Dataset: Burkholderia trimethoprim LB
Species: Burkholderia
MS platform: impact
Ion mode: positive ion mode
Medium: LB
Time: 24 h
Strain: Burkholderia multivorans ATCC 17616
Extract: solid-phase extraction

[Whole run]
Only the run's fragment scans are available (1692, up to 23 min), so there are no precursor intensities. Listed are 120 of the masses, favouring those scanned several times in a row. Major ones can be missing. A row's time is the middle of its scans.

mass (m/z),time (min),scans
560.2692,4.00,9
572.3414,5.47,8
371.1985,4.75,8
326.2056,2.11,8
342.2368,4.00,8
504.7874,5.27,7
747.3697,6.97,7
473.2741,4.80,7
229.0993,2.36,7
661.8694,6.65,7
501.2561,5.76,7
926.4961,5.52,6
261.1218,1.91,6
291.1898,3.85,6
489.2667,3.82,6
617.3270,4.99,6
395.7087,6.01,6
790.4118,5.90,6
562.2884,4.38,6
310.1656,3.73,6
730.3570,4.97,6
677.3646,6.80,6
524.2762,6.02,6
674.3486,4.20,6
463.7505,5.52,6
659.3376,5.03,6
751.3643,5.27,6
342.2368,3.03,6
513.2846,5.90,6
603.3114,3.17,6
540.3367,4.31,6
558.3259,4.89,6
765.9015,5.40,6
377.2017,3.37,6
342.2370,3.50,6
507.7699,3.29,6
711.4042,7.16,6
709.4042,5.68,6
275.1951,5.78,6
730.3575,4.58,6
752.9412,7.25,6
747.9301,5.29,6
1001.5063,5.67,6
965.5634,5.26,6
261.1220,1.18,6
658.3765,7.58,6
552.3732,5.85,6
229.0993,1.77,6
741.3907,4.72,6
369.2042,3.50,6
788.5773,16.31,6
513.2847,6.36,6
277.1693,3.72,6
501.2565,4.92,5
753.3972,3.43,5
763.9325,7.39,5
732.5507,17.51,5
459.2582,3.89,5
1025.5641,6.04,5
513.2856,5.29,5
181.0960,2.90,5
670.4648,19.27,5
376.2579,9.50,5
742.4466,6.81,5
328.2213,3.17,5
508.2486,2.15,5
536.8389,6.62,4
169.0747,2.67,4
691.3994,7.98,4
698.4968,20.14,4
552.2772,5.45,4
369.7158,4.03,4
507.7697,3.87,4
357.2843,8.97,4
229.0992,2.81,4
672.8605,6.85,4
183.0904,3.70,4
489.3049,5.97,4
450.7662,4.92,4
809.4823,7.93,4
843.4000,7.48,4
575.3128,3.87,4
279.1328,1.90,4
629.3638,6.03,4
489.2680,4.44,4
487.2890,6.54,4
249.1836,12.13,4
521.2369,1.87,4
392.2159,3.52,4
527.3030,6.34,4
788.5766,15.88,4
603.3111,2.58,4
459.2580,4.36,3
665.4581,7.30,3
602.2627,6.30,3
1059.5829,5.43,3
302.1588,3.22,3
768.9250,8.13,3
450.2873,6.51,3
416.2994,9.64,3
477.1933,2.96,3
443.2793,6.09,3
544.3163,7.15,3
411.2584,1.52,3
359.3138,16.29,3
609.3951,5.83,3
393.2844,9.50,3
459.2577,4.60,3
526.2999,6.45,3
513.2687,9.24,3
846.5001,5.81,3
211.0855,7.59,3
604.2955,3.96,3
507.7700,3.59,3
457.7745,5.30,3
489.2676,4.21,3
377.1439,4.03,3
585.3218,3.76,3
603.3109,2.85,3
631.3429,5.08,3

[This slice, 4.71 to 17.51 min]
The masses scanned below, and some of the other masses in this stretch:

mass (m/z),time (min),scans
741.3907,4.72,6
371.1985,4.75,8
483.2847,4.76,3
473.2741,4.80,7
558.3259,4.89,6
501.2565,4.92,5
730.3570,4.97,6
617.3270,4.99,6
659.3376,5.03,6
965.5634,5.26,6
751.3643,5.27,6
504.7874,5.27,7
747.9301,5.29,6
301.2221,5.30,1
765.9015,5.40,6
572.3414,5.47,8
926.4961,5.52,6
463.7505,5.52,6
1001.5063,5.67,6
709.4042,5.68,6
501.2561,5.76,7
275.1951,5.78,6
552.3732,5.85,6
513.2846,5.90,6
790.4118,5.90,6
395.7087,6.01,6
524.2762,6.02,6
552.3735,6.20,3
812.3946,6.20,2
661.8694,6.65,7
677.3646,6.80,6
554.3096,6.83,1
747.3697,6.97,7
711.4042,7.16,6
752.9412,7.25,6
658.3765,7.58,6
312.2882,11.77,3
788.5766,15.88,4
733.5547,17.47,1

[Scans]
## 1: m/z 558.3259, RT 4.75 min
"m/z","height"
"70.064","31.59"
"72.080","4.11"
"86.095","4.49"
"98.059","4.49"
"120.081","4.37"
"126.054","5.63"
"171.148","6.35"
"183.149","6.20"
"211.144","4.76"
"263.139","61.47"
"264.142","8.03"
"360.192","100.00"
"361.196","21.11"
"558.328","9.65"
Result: Likely CC(C)C(N)C(=O)NC(C(=O)N1CCCC1C(=O)N1CCCC1C(=O)NC(Cc1ccccc1)C(=O)O)C(C)C or a close isomer (C29H43N5O6, [M+H]+).
Peak formulas, by exact mass:
- 70.064: C4H8N+
- 72.080: C4H10N+
- 86.095: C5H12N+
- 98.059: C5H8NO+
- 126.054: C6H8NO2+
- 171.148: C9H19N2O+
- 360.192: C21H28O5+•
- 558.328: C29H44N5O6+ (precursor)

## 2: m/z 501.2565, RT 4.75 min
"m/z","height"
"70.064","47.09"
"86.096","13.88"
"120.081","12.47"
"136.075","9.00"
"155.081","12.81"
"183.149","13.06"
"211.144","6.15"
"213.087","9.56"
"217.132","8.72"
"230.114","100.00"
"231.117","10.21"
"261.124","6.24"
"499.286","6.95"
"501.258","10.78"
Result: By mass alone: 155.081 C7H11N2O2+, 136.075 C8H10NO+, 86.096 C5H12N+, 70.064 C4H8N+.

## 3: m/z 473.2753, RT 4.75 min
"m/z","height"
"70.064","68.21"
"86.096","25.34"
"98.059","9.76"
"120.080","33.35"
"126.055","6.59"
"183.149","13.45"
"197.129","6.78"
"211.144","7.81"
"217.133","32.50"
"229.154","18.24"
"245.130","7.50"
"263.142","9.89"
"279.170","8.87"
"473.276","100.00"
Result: Tentative composition C25H37N4O5+. This ion alone may not settle the call.
Peak formulas, by exact mass:
- 70.064: C4H8N+
- 86.096: C5H12N+
- 98.059: C5H8NO+
- 126.055: C6H8NO2+
- 217.133: C13H17N2O+
- 263.142: C19H19O+
- 279.170: C15H23N2O3+
- 473.276: C25H37N4O5+ (precursor)

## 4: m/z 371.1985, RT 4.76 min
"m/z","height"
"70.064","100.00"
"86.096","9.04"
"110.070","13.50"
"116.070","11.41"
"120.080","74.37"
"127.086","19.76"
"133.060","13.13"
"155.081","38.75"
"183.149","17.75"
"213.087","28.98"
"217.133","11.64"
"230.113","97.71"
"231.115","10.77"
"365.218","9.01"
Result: By mass alone: 155.081 C7H11N2O2+, 127.086 C6H11N2O+, 116.070 C5H10NO2+, 110.070 C5H8N3+, 86.096 C5H12N+.

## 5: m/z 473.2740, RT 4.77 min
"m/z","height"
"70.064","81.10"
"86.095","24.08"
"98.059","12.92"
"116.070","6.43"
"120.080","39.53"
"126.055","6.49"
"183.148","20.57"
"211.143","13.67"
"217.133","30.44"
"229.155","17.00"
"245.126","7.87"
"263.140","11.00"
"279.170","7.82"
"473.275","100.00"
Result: Tentative composition C25H37N4O5+. This ion alone may not settle the call.
Peak formulas, by exact mass:
- 70.064: C4H8N+
- 86.095: C5H12N+
- 98.059: C5H8NO+
- 116.070: C5H10NO2+
- 217.133: C13H17N2O+
- 263.140: C17H17N3+•
- 279.170: C15H23N2O3+
- 473.275: C25H37N4O5+ (precursor)

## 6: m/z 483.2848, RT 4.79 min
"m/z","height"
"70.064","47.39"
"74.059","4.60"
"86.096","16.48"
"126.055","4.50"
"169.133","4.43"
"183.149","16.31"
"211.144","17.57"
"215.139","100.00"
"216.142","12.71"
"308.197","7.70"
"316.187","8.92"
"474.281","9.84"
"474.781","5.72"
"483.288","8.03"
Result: By mass alone: 86.096 C5H12N+, 70.064 C4H8N+.

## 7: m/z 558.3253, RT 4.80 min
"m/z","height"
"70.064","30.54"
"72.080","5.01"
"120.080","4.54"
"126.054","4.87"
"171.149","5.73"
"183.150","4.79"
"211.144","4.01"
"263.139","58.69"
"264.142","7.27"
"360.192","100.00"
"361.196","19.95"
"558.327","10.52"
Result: Likely CC(C)C(N)C(=O)NC(C(=O)N1CCCC1C(=O)N1CCCC1C(=O)NC(Cc1ccccc1)C(=O)O)C(C)C or a close isomer (C29H43N5O6, [M+H]+).
Peak formulas, by exact mass:
- 70.064: C4H8N+
- 72.080: C4H10N+
- 126.054: C6H8NO2+
- 171.149: C9H19N2O+
- 360.192: C21H28O5+•
- 558.327: C29H44N5O6+ (precursor)

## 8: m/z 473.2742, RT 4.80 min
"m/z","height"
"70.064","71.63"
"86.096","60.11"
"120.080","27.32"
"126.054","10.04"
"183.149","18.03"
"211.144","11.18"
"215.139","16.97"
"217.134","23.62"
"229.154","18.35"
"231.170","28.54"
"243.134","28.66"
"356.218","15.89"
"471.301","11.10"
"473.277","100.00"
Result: By mass alone: 126.054 C6H8NO2+, 86.096 C5H12N+, 70.064 C4H8N+.

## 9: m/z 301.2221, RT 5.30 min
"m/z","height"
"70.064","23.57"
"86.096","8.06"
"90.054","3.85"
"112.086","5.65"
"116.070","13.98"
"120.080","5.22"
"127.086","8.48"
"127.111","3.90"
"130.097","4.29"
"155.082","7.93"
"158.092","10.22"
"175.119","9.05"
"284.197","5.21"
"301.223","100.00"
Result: [M+H]+ of C14H28N4O3; a weak lead is 5-(diaminomethylideneamino)-2-(octanoylamino)pentanoic acid, CCCCCCCC(=O)NC(CCCNC(=N)N)C(=O)O or something close to it. The candidate was generated in silico. Class: Carboxylic acids and derivatives.
Peak formulas, by exact mass:
- 70.064: C4H8N+
- 86.096: C5H12N+
- 90.054: C3H8NO2+
- 112.086: C5H10N3+
- 116.070: C5H10NO2+
- 127.086: C6H11N2O+
- 127.111: C8H15O+
- 130.097: C5H12N3O+
- 155.082: C7H11N2O2+
- 158.092: C6H12N3O2+
- 175.119: C6H15N4O2+
- 284.197: C14H26N3O3+
- 301.223: C14H29N4O3+ (precursor)

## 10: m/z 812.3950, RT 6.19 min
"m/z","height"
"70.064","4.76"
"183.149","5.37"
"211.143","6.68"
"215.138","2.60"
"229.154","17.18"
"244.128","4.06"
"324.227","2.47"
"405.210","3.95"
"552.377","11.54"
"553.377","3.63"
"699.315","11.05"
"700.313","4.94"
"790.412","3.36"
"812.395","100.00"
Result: Tentative composition C41H55N7NaO9+. This ion alone may not settle the call.
Peak formulas, by exact mass:
- 70.064: C4H8N+
- 215.138: C10H19N2O3+
- 700.313: C35H45N6NaO8+•
- 812.395: C41H55N7NaO9+ (precursor)

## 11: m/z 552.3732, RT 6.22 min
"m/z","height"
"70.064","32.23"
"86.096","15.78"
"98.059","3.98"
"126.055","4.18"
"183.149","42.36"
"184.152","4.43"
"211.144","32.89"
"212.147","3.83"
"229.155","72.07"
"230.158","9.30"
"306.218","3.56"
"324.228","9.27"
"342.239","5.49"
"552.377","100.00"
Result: By mass alone: 126.055 C6H8NO2+, 98.059 C5H8NO+, 86.096 C5H12N+, 70.064 C4H8N+.

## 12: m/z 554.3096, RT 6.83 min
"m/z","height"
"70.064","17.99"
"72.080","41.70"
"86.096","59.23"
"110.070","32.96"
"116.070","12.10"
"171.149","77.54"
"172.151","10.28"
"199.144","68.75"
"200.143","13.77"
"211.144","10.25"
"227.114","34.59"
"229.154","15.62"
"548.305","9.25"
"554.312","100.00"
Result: By mass alone: 171.149 C9H19N2O+, 116.070 C5H10NO2+, 110.070 C5H8N3+, 86.096 C5H12N+, 72.080 C4H10N+, 70.064 C4H8N+.

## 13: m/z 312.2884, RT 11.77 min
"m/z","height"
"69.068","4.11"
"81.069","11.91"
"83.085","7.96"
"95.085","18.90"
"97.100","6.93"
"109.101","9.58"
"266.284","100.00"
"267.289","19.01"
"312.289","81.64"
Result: Ion formula C19H38NO2+; adduct and structure open.

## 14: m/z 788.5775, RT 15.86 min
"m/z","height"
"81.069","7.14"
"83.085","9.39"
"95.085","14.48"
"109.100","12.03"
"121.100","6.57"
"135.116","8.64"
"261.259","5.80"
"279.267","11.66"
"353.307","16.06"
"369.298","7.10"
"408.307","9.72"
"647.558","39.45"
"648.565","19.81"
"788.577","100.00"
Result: Likely the lipid PE 38:2;O (C43H82NO9P, [M+H]+).
Peak formulas, by exact mass:
- 81.069: C6H9+
- 83.085: C6H11+
- 95.085: C7H11+
- 109.100: C8H13+
- 121.100: C9H13+
- 135.116: C10H15+
- 279.267: C19H35O+
- 353.307: C25H39N+•
- 369.298: C22H41O4+
- 408.307: C24H42NO4+
- 647.558: C41H75O5+
- 648.565: C37H79NO5P+
- 788.577: C43H83NO9P+ (precursor)

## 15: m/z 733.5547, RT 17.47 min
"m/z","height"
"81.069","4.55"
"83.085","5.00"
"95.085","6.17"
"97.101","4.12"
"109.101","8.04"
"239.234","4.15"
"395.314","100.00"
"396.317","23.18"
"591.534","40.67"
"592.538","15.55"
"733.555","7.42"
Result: Lipid PE 35:1 (C40H78NO8P, [M+H]+); chains and positions are not fixed. The selected precursor is its M+1 isotope peak.

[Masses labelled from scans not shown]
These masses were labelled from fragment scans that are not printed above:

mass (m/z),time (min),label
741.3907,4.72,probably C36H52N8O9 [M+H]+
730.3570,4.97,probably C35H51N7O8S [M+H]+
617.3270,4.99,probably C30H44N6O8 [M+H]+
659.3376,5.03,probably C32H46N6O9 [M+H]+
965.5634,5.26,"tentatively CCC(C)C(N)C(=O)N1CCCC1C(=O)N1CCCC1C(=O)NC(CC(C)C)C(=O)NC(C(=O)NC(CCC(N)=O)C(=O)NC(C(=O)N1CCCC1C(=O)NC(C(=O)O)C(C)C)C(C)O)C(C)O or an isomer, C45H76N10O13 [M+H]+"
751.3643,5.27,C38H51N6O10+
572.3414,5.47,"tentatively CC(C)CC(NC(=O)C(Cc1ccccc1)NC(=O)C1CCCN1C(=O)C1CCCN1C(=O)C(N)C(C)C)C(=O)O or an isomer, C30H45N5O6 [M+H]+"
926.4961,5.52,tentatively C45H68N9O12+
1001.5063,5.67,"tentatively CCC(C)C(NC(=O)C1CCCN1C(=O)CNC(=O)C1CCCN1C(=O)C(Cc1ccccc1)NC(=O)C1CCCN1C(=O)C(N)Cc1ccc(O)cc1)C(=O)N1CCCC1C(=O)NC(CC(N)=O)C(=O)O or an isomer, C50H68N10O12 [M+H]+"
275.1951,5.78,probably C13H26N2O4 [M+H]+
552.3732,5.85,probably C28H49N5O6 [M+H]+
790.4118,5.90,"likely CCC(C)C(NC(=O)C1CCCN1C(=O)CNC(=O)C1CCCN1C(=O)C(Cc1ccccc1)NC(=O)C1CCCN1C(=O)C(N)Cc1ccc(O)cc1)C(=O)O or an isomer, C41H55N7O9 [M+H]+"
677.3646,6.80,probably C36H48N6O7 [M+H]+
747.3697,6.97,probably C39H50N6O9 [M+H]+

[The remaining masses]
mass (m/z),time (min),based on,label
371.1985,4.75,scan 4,unlabelled
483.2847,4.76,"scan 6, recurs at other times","unlabelled (perhaps background, or a peak's tail)"
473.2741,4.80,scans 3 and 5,tentatively C25H37N4O5+
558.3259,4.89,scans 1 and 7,"likely CC(C)C(N)C(=O)NC(C(=O)N1CCCC1C(=O)N1CCCC1C(=O)NC(Cc1ccccc1)C(=O)O)C(C)C or an isomer, C29H43N5O6 [M+H]+"
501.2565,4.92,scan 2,unlabelled
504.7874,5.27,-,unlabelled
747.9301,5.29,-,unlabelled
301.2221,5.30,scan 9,"tentatively 5-(diaminomethylideneamino)-2-(octanoylamino)pentanoic acid or an isomer, C14H28N4O3 [M+H]+"
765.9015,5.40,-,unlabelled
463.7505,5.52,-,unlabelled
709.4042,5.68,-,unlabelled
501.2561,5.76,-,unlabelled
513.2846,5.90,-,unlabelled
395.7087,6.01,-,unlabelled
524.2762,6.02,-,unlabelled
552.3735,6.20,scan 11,unlabelled
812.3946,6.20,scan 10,tentatively C41H55N7NaO9+
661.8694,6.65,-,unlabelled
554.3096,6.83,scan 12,unlabelled
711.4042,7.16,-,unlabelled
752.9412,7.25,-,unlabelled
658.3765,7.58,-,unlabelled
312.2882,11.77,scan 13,probably C19H38NO2+
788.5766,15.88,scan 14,"likely PE 38:2;O, C43H82NO9P [M+H]+"
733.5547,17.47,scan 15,perhaps an isotope peak of C40H79NO8P+